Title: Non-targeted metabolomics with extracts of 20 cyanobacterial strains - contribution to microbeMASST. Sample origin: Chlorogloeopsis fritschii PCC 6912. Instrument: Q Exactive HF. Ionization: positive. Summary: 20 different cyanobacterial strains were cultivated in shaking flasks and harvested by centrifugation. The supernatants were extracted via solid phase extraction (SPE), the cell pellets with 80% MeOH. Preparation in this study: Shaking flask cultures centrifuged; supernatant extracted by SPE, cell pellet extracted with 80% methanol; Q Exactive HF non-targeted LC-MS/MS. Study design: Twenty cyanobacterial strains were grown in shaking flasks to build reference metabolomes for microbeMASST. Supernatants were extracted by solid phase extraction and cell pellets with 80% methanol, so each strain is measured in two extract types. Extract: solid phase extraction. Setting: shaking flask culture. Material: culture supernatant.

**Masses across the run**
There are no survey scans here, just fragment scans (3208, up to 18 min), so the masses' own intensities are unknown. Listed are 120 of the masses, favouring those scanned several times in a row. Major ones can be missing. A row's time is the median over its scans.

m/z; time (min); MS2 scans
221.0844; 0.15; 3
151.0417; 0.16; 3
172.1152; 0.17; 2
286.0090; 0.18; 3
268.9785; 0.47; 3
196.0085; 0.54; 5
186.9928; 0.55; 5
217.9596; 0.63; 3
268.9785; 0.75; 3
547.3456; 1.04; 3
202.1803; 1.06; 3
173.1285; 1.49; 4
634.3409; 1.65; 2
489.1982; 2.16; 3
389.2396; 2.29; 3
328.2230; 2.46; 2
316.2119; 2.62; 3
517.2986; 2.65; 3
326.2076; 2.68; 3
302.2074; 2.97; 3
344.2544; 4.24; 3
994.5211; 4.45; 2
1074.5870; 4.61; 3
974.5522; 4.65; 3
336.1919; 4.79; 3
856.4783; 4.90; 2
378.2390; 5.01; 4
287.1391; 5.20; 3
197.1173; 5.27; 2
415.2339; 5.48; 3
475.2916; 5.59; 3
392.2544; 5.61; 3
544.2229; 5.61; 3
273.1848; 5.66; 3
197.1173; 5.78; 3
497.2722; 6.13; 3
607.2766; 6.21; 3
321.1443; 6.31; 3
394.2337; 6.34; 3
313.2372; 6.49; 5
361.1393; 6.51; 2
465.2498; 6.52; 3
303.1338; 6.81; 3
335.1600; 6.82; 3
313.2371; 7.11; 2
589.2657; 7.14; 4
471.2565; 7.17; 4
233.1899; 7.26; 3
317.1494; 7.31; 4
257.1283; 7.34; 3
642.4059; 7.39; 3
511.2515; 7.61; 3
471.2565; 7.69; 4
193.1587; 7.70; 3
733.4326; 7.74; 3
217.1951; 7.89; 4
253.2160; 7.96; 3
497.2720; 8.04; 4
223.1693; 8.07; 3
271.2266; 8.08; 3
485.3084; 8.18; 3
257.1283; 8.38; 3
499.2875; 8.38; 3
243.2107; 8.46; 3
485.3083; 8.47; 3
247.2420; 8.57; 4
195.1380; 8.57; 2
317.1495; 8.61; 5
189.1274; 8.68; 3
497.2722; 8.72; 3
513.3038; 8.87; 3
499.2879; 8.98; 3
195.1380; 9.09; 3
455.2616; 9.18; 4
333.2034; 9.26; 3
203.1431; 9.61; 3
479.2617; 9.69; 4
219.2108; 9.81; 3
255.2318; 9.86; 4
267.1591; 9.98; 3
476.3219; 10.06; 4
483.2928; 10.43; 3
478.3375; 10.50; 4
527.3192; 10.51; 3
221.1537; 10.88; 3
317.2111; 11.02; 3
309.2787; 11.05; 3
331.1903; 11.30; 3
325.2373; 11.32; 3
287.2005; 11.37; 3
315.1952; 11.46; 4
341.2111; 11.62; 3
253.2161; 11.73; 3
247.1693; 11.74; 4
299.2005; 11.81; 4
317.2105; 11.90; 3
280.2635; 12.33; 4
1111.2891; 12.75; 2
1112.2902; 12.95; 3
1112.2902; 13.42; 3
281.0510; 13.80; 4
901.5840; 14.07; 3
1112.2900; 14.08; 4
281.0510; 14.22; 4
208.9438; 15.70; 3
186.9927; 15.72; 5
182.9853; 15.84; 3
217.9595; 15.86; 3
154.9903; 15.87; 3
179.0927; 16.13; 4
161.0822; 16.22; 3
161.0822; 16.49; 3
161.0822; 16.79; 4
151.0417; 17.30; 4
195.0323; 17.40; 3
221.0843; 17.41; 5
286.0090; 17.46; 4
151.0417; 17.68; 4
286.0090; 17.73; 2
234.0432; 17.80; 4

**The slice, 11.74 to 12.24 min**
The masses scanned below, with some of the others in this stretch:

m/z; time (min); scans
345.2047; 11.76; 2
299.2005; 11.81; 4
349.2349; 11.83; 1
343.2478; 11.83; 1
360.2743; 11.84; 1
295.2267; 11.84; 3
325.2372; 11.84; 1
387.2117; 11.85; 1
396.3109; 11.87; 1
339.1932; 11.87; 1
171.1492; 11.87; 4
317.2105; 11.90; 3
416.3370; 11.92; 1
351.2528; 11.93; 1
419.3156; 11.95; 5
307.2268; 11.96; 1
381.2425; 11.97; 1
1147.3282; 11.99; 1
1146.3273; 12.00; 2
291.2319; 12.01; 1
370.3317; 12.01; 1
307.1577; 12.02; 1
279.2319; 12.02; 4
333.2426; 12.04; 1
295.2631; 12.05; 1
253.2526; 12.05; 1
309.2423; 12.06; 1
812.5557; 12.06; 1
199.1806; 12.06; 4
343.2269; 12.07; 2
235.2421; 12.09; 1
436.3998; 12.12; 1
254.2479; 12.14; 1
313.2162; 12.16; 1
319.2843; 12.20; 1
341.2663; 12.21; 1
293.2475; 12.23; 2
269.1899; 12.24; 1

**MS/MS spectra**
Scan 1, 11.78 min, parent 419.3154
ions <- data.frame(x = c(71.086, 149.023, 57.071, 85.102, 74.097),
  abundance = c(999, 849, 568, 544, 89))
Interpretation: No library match. No confident formula. Fragments with one fitting formula: 149.023 C8H5O3+, 85.102 C6H13+, 74.097 C4H12N+, 71.086 C5H11+.

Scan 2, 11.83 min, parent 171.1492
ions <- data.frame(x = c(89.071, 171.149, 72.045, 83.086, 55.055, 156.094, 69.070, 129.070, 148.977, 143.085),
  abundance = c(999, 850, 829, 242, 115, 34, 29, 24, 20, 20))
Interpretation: Ion C9H19N2O+, likely [M+H]+ of C9H18N2O; structure open. (p = 0.90).
Peak assignments:
171.149 precursor
89.071 C3H9N2O+ loss of C6H10
83.086 C6H11+ loss of C3H8N2O
72.045 C3H6NO+ loss of C6H13N
55.055 C4H7+
Candidates for C9H18N2O [M+H]+, with the chance of each:
3-Cyclohexyl-1,1-dimethylurea, CN(C)C(=O)NC1CCCCC1, p=0.28
something else, p=0.72

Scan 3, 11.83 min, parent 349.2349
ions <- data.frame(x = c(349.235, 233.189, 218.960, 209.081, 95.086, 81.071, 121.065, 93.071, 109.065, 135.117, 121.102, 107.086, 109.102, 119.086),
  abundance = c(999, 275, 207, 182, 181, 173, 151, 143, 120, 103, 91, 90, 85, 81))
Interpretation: Best ion formula, uncertain: C19H34NaO4+. This ion alone may not settle the call. (p = 0.83).
Peak assignments:
349.235 precursor
233.189 C14H26NaO+
135.117 C10H15+
121.102 C9H13+
121.065 C8H9O+
119.086 C9H11+
109.102 C8H13+
109.065 C7H9O+
107.086 C8H11+
95.086 C7H11+
93.071 C7H9+
81.071 C6H9+

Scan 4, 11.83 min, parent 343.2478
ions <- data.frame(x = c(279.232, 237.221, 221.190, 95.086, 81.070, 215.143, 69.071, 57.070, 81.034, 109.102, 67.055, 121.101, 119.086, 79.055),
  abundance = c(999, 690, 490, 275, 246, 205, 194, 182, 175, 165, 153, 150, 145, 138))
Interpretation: Best ion formula, uncertain: C19H35O5+. (p = 0.80).
Peak assignments:
279.232 C18H31O2+ loss of CH2O2 + H2O
237.221 C16H29O+
221.190 C15H25O+
121.101 C9H13+
119.086 C9H11+
109.102 C8H13+
95.086 C7H11+
81.070 C6H9+
81.034 C5H5O+
79.055 C6H7+
69.071 C5H9+
67.055 C5H7+
57.070 C4H9+
Candidates for C19H34O5 [M+H]+, with the chance of each:
2,2,14,14-tetramethyl-8-oxopentadecanedioic acid, CC(C)(CCCCCC(=O)CCCCCC(C)(C)C(=O)O)C(=O)O, p=0.22
13-Hydroxy-9-methoxy-10-oxo-11-octadecenoic acid, CCCCCC(O)C=CC(=O)C(CCCCCCCC(=O)O)OC, p=0.07
something else, p=0.71

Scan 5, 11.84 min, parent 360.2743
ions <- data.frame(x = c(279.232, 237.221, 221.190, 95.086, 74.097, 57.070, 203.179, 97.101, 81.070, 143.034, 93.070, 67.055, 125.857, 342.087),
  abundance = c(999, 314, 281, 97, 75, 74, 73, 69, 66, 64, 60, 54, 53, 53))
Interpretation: [M+NH4]+ of C19H34O5; best candidate, uncertain: 2,2,14,14-tetramethyl-8-oxopentadecanedioic acid, CC(C)(CCCCCC(=O)CCCCCC(C)(C)C(=O)O)C(=O)O. (p = 0.59).
Peak assignments:
279.232 C18H31O2+
237.221 C16H29O+
143.034 C6H7O4+
97.101 C7H13+
95.086 C7H11+
93.070 C7H9+
81.070 C6H9+
67.055 C5H7+
57.070 C4H9+
Candidates for C19H34O5 [M+NH4]+, with the chance of each:
2,2,14,14-tetramethyl-8-oxopentadecanedioic acid, CC(C)(CCCCCC(=O)CCCCCC(C)(C)C(=O)O)C(=O)O, p=0.59
something else, p=0.41

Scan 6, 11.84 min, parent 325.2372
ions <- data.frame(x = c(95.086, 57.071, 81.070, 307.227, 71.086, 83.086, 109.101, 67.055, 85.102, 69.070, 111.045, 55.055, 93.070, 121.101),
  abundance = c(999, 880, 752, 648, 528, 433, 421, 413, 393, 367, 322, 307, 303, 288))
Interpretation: Composition C19H33O4+; not identified further. (p = 1.00).
Peak assignments:
307.227 C19H31O3+ loss of H2O
121.101 C9H13+
111.045 C6H7O2+
109.101 C8H13+
95.086 C7H11+
93.070 C7H9+
85.102 C6H13+
83.086 C6H11+
81.070 C6H9+
71.086 C5H11+
69.070 C5H9+
67.055 C5H7+
57.071 C4H9+
55.055 C4H7+

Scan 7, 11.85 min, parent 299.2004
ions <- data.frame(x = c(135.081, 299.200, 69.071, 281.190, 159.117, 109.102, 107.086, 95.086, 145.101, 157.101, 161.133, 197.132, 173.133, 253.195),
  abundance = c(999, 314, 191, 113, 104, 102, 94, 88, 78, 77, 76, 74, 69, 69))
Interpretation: Composition C20H27O2+; not identified further. (p = 1.00).
Peak assignments:
299.200 precursor
281.190 C20H25O+ loss of H2O
197.132 C15H17+
173.133 C13H17+
161.133 C12H17+
159.117 C12H15+
157.101 C12H13+
145.101 C11H13+
135.081 C9H11O+
109.102 C8H13+
107.086 C8H11+
95.086 C7H11+
69.071 C5H9+

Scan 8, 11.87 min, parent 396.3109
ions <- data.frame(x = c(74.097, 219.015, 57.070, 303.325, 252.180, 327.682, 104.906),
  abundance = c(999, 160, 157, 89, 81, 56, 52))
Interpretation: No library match. Formula candidates: C23H42NO4+, score 0.75. Top candidate: [M+H]+ of C23H41NO4. Assuming C23H42NO4+: fragments: 74.097 C4H12N+, 57.070 C4H9+.

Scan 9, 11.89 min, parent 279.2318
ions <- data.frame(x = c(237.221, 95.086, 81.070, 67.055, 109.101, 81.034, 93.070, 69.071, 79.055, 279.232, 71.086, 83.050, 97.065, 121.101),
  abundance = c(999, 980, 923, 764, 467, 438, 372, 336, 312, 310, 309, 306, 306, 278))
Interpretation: Composition C18H31O2+; not identified further. (p = 1.00).
Peak assignments:
279.232 precursor
237.221 C16H29O+ loss of C2H2O
121.101 C9H13+
109.101 C8H13+
97.065 C6H9O+
95.086 C7H11+
93.070 C7H9+
83.050 C5H7O+
81.070 C6H9+
81.034 C5H5O+
79.055 C6H7+
71.086 C5H11+
69.071 C5H9+
67.055 C5H7+

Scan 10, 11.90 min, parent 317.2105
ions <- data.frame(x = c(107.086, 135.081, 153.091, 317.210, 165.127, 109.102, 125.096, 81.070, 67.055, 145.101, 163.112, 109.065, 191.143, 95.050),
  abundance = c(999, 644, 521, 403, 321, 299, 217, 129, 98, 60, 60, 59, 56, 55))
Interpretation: Composition C20H29O3+; not identified further. (p = 1.00).
Peak assignments:
317.210 precursor
191.143 C13H19O+
165.127 C11H17O+
163.112 C11H15O+
153.091 C9H13O2+
145.101 C11H13+
135.081 C9H11O+
125.096 C8H13O+
109.102 C8H13+
109.065 C7H9O+
107.086 C8H11+
95.050 C6H7O+
81.070 C6H9+
67.055 C5H7+

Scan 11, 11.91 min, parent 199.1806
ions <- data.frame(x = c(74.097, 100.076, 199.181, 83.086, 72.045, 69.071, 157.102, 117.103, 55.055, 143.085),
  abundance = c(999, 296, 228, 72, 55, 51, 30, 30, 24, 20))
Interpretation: Ion C11H23N2O+, likely [M+H]+ of C11H22N2O; structure open. (p = 0.96). Class: Organic carbonic acids and derivatives.
Peak assignments:
199.181 precursor
100.076 C5H10NO+ loss of C6H13N
83.086 C6H11+
74.097 C4H12N+
72.045 C3H6NO+
69.071 C5H9+
Candidates for C11H22N2O [M+H]+, with the chance of each:
3-cyclohexyl-1,1-diethylurea, CCN(CC)C(=O)NC1CCCCC1, p=0.20
something else, p=0.80

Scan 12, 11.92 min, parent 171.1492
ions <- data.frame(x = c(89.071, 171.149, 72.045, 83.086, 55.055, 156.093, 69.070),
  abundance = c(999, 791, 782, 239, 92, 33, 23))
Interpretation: Ion C9H19N2O+, likely [M+H]+ of C9H18N2O; structure open. (p = 0.90).
Peak assignments:
171.149 precursor
89.071 C3H9N2O+ loss of C6H10
83.086 C6H11+ loss of C3H8N2O
72.045 C3H6NO+ loss of C6H13N
55.055 C4H7+
Candidates for C9H18N2O [M+H]+, with the chance of each:
3-Cyclohexyl-1,1-dimethylurea, CN(C)C(=O)NC1CCCCC1, p=0.28
something else, p=0.72

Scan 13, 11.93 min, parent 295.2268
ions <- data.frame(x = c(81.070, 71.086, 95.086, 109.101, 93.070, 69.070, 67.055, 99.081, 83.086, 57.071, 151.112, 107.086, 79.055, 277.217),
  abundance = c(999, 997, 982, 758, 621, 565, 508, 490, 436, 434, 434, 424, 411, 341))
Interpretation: Composition C18H31O3+; not identified further. (p = 1.00).
Peak assignments:
277.217 C18H29O2+ loss of H2O
151.112 C10H15O+
109.101 C8H13+
107.086 C8H11+
99.081 C6H11O+
95.086 C7H11+
93.070 C7H9+
83.086 C6H11+
81.070 C6H9+
79.055 C6H7+
71.086 C5H11+
69.070 C5H9+
67.055 C5H7+
57.071 C4H9+

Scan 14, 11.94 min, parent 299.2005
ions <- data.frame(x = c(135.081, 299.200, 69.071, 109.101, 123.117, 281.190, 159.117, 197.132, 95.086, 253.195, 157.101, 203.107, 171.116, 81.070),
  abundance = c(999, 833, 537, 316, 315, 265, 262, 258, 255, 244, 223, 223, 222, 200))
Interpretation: Composition C20H27O2+; not identified further. (p = 1.00).
Peak assignments:
299.200 precursor
281.190 C20H25O+ loss of H2O
203.107 C13H15O2+ loss of C7H12
197.132 C15H17+
171.116 C13H15+
159.117 C12H15+
157.101 C12H13+
135.081 C9H11O+
123.117 C9H15+
109.101 C8H13+
95.086 C7H11+
81.070 C6H9+
69.071 C5H9+

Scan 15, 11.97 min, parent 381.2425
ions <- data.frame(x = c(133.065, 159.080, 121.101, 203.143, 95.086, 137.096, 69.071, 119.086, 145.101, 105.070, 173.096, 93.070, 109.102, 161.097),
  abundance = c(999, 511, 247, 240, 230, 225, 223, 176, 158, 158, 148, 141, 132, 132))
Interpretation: Composition C25H33O3+; not identified further. (p = 0.99).
Peak assignments:
203.143 C14H19O+
173.096 C12H13O+
161.097 C11H13O+
159.080 C11H11O+
145.101 C11H13+
137.096 C9H13O+
133.065 C9H9O+
121.101 C9H13+
119.086 C9H11+
109.102 C8H13+
105.070 C8H9+
95.086 C7H11+
93.070 C7H9+
69.071 C5H9+

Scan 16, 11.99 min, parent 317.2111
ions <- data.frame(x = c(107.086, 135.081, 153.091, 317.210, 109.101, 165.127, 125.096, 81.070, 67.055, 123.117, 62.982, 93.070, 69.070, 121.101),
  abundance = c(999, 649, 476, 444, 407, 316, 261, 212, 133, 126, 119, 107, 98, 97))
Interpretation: Composition C20H29O3+; not identified further. (p = 1.00).
Peak assignments:
317.210 precursor
165.127 C11H17O+
153.091 C9H13O2+
135.081 C9H11O+
125.096 C8H13O+
123.117 C9H15+
121.101 C9H13+
109.101 C8H13+
107.086 C8H11+
93.070 C7H9+
81.070 C6H9+
69.070 C5H9+
67.055 C5H7+

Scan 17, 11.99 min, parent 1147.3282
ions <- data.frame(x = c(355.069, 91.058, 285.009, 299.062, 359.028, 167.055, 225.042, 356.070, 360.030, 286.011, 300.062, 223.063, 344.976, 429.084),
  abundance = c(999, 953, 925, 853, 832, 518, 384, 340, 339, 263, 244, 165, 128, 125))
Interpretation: Likely siloxane background ion. (p = 0.95)

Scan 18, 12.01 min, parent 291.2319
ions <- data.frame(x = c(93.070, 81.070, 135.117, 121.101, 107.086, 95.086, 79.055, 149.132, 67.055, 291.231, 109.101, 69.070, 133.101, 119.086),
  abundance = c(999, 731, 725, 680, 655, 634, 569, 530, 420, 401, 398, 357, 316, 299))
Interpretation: Composition C19H31O2+; not identified further. (p = 1.00). Class: Fatty Acyls.
Peak assignments:
291.231 precursor
149.132 C11H17+
135.117 C10H15+
133.101 C10H13+
121.101 C9H13+
119.086 C9H11+
109.101 C8H13+
107.086 C8H11+
95.086 C7H11+
93.070 C7H9+
81.070 C6H9+
79.055 C6H7+
69.070 C5H9+
67.055 C5H7+

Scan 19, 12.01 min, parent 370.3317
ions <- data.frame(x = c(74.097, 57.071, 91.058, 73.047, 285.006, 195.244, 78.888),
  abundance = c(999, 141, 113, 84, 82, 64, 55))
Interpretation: Composition C22H44NO3+; not identified further. (p = 1.00).
Peak assignments:
74.097 C4H12N+
57.071 C4H9+

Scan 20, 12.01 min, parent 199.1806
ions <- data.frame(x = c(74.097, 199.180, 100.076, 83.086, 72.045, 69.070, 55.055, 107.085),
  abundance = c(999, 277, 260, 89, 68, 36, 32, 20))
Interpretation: Ion C11H23N2O+, likely [M+H]+ of C11H22N2O; structure open. (p = 0.96). Class: Organic carbonic acids and derivatives.
Peak assignments:
199.180 precursor
100.076 C5H10NO+ loss of C6H13N
83.086 C6H11+
74.097 C4H12N+
72.045 C3H6NO+
Candidates for C11H22N2O [M+H]+, with the chance of each:
3-cyclohexyl-1,1-diethylurea, CCN(CC)C(=O)NC1CCCCC1, p=0.20
something else, p=0.80

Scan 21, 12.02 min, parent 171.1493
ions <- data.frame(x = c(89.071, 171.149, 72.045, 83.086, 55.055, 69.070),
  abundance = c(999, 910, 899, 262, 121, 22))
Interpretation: Ion C9H19N2O+, likely [M+H]+ of C9H18N2O; structure open. (p = 0.90).
Peak assignments:
171.149 precursor
89.071 C3H9N2O+ loss of C6H10
83.086 C6H11+ loss of C3H8N2O
72.045 C3H6NO+ loss of C6H13N
55.055 C4H7+
Candidates for C9H18N2O [M+H]+, with the chance of each:
3-Cyclohexyl-1,1-dimethylurea, CN(C)C(=O)NC1CCCCC1, p=0.28
something else, p=0.72

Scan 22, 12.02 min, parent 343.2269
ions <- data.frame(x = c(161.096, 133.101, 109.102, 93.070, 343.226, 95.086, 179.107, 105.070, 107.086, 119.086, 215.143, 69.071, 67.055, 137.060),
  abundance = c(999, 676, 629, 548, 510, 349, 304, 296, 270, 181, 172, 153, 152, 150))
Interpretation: Composition C22H31O3+; not identified further. (p = 1.00).
Peak assignments:
343.226 precursor
179.107 C11H15O2+
161.096 C11H13O+
137.060 C8H9O2+
133.101 C10H13+
119.086 C9H11+
109.102 C8H13+
107.086 C8H11+
105.070 C8H9+
95.086 C7H11+
93.070 C7H9+
69.071 C5H9+
67.055 C5H7+

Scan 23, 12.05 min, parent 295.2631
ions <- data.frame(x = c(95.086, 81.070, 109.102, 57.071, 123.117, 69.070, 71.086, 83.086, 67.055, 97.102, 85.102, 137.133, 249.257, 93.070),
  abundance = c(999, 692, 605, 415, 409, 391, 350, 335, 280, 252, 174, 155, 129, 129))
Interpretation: Composition C19H35O2+; not identified further. (p = 1.00).
Peak assignments:
249.257 C18H33+ loss of CH2O2
137.133 C10H17+
123.117 C9H15+
109.102 C8H13+
97.102 C7H13+
95.086 C7H11+
93.070 C7H9+
85.102 C6H13+
83.086 C6H11+
81.070 C6H9+
71.086 C5H11+
69.070 C5H9+
67.055 C5H7+
57.071 C4H9+

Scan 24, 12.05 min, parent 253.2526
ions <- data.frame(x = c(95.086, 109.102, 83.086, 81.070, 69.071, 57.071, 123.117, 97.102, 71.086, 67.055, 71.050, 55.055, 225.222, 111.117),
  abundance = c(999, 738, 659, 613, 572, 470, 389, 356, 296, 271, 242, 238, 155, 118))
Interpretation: Composition C17H33O+; not identified further. (p = 1.00).
Peak assignments:
225.222 C15H29O+ loss of C2H4
123.117 C9H15+
111.117 C8H15+
109.102 C8H13+
97.102 C7H13+
95.086 C7H11+
83.086 C6H11+
81.070 C6H9+
71.086 C5H11+
71.050 C4H7O+
69.071 C5H9+
67.055 C5H7+
57.071 C4H9+
55.055 C4H7+

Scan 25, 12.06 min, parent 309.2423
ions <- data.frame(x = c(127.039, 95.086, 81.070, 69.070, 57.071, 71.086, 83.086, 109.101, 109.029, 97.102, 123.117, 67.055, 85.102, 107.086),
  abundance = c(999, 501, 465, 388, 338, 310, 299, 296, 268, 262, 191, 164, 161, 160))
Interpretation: Composition C19H33O3+; not identified further. (p = 1.00).
Peak assignments:
127.039 C6H7O3+
123.117 C9H15+
109.101 C8H13+
109.029 C6H5O2+
107.086 C8H11+
97.102 C7H13+
95.086 C7H11+
85.102 C6H13+
83.086 C6H11+
81.070 C6H9+
71.086 C5H11+
69.070 C5H9+
67.055 C5H7+
57.071 C4H9+

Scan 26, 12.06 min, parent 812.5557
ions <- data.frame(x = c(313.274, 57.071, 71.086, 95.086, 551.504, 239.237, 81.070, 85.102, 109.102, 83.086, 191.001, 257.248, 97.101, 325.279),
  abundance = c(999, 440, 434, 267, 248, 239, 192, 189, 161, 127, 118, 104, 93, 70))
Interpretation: [M+NH4]+ of SQDG 16:0_16:0, C41H78O12S (rule-based lipid annotation). The spectrum gives chain length, not branching or attachment site.
Peak assignments:
551.504 C35H67O4+
313.274 C19H37O3+
257.248 C16H33O2+
239.237 C16H31O+
191.001 C6H7O5S+
109.102 C8H13+
97.101 C7H13+
95.086 C7H11+
85.102 C6H13+
83.086 C6H11+
81.070 C6H9+
71.086 C5H11+
57.071 C4H9+

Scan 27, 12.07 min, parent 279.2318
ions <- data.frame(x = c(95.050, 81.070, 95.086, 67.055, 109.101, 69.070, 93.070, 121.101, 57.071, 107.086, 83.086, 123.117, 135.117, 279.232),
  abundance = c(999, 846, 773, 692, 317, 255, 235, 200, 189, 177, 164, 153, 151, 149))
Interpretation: Composition C18H31O2+; not identified further. (p = 1.00).
Peak assignments:
279.232 precursor
135.117 C10H15+
123.117 C9H15+
121.101 C9H13+
109.101 C8H13+
107.086 C8H11+
95.086 C7H11+
95.050 C6H7O+
93.070 C7H9+
83.086 C6H11+
81.070 C6H9+
69.070 C5H9+
67.055 C5H7+
57.071 C4H9+

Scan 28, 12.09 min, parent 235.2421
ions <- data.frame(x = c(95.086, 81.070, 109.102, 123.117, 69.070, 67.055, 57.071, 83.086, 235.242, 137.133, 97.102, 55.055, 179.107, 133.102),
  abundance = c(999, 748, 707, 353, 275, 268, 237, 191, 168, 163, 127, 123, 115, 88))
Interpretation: Composition C17H31+; not identified further. (p = 1.00).
Peak assignments:
235.242 precursor
137.133 C10H17+ loss of C7H14
123.117 C9H15+
109.102 C8H13+
97.102 C7H13+
95.086 C7H11+
83.086 C6H11+
81.070 C6H9+
69.070 C5H9+
67.055 C5H7+
57.071 C4H9+
55.055 C4H7+
Candidates, with the chance of each:
heptadeca-8,10-dien-7-ol, CCCCCCC=CC=CC(O)CCCCCC as [M+H-H2O]+, p=0.13
heptadeca-9,11-dien-8-ol, CCCCCC=CC=CC(O)CCCCCCC as [M+H-H2O]+, p=0.13
heptadeca-7,9-dien-6-ol, CCCCCCCC=CC=CC(O)CCCCC as [M+H-H2O]+, p=0.13
3Z,6Z,9Z-Heptadecatriene, CCC=CCC=CCC=CCCCCCCC as [M+H]+, p=0.08
something else, p=0.53

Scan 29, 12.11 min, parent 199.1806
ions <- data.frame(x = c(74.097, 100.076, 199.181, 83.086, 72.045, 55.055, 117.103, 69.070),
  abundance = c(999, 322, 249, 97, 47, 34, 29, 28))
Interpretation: Ion C11H23N2O+, likely [M+H]+ of C11H22N2O; structure open. (p = 0.96). Class: Organic carbonic acids and derivatives.
Peak assignments:
199.181 precursor
100.076 C5H10NO+ loss of C6H13N
83.086 C6H11+
74.097 C4H12N+
72.045 C3H6NO+
Candidates for C11H22N2O [M+H]+, with the chance of each:
3-cyclohexyl-1,1-diethylurea, CCN(CC)C(=O)NC1CCCCC1, p=0.20
something else, p=0.80

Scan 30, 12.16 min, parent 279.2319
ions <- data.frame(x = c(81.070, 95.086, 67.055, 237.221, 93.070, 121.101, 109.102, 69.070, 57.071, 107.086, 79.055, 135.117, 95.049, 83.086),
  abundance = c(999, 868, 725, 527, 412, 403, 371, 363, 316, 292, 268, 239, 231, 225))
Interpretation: Composition C18H31O2+; not identified further. (p = 1.00).
Peak assignments:
237.221 C16H29O+ loss of C2H2O
135.117 C10H15+
121.101 C9H13+
109.102 C8H13+
107.086 C8H11+
95.086 C7H11+
95.049 C6H7O+
93.070 C7H9+
83.086 C6H11+
81.070 C6H9+
79.055 C6H7+
69.070 C5H9+
67.055 C5H7+
57.071 C4H9+

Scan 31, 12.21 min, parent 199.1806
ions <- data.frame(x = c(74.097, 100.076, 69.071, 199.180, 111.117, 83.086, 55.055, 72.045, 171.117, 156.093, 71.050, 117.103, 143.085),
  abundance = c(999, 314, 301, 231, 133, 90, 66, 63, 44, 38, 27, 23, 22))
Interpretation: Ion C11H23N2O+, likely [M+H]+ of C11H22N2O; structure open. (p = 0.94).
Peak assignments:
199.180 precursor
111.117 C8H15+ loss of C3H8N2O
100.076 C5H10NO+ loss of C6H13N
83.086 C6H11+
74.097 C4H12N+
72.045 C3H6NO+
69.071 C5H9+
55.055 C4H7+
Candidates for C11H22N2O [M+H]+, with the chance of each:
3-cyclohexyl-1,1-diethylurea, CCN(CC)C(=O)NC1CCCCC1, p=0.19
something else, p=0.81

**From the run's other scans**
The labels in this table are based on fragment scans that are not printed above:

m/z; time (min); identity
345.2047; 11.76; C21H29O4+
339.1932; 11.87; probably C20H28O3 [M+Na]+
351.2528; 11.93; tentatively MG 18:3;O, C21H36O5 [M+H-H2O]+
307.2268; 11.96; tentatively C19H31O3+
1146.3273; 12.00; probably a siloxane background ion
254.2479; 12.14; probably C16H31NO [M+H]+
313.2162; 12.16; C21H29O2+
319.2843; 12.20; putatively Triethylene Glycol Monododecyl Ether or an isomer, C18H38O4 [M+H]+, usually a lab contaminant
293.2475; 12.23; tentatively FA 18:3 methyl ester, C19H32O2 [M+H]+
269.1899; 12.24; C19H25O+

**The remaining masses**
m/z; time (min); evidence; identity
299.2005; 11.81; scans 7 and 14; C20H27O2+
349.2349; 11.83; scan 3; tentatively C19H34NaO4+
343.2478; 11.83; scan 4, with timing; probably [M+H]+ of the molecule that gives 360.2743 (C19H34O5)
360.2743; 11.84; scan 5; tentatively 2,2,14,14-tetramethyl-8-oxopentadecanedioic acid, C19H34O5 [M+NH4]+
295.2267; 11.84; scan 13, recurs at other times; C18H31O3+ (perhaps background, or a peak's tail)
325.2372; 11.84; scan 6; C19H33O4+
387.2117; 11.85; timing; probably [M+2Na-H]+ of the molecule that gives 360.2743 (C19H34O5)
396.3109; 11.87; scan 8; unknown
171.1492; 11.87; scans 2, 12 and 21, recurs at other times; probably C9H18N2O [M+H]+ (perhaps background, or a peak's tail)
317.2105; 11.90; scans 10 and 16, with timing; probably [M+H]+ of the molecule that gives 339.1932 (C20H28O3)
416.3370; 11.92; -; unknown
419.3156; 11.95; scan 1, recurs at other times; unknown (perhaps background, or a peak's tail)
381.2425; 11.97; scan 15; C25H33O3+
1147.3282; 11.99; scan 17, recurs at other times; probably a siloxane background ion (perhaps background, or a peak's tail)
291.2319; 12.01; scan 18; C19H31O2+
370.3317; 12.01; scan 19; C22H44NO3+
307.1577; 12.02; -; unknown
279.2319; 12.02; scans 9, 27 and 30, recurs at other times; C18H31O2+ (perhaps background, or a peak's tail)
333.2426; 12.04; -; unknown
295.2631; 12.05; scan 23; C19H35O2+
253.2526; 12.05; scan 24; C17H33O+
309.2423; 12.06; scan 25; C19H33O3+
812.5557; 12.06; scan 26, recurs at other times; SQDG 16:0_16:0, C41H78O12S [M+NH4]+ (perhaps background, or a peak's tail)
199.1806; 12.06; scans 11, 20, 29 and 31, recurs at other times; probably C11H22N2O [M+H]+ (perhaps background, or a peak's tail)
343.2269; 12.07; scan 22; C22H31O3+
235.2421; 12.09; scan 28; C17H31+
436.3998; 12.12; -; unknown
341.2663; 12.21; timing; probably [M+Na]+ of the molecule that gives 319.2843 (putatively Triethylene Glycol Monododecyl Ether or an isomer), usually a lab contaminant

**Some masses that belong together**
- At 11.84 min, 3 masses probably come from one molecule, tentatively 2,2,14,14-tetramethyl-8-oxopentadecanedioic acid (C19H34O5): 360.2743 [M+NH4]+, 343.2478 [M+H]+ and 387.2117 [M+2Na-H]+.
- At 11.87 min, 2 masses probably come from one molecule, C20H28O3: 339.1932 [M+Na]+ and 317.2105 [M+H]+.
- At 12.20 min, 2 masses probably come from one molecule, putatively Triethylene Glycol Monododecyl Ether or an isomer (C18H38O4), usually a lab contaminant: 319.2843 [M+H]+ and 341.2663 [M+Na]+.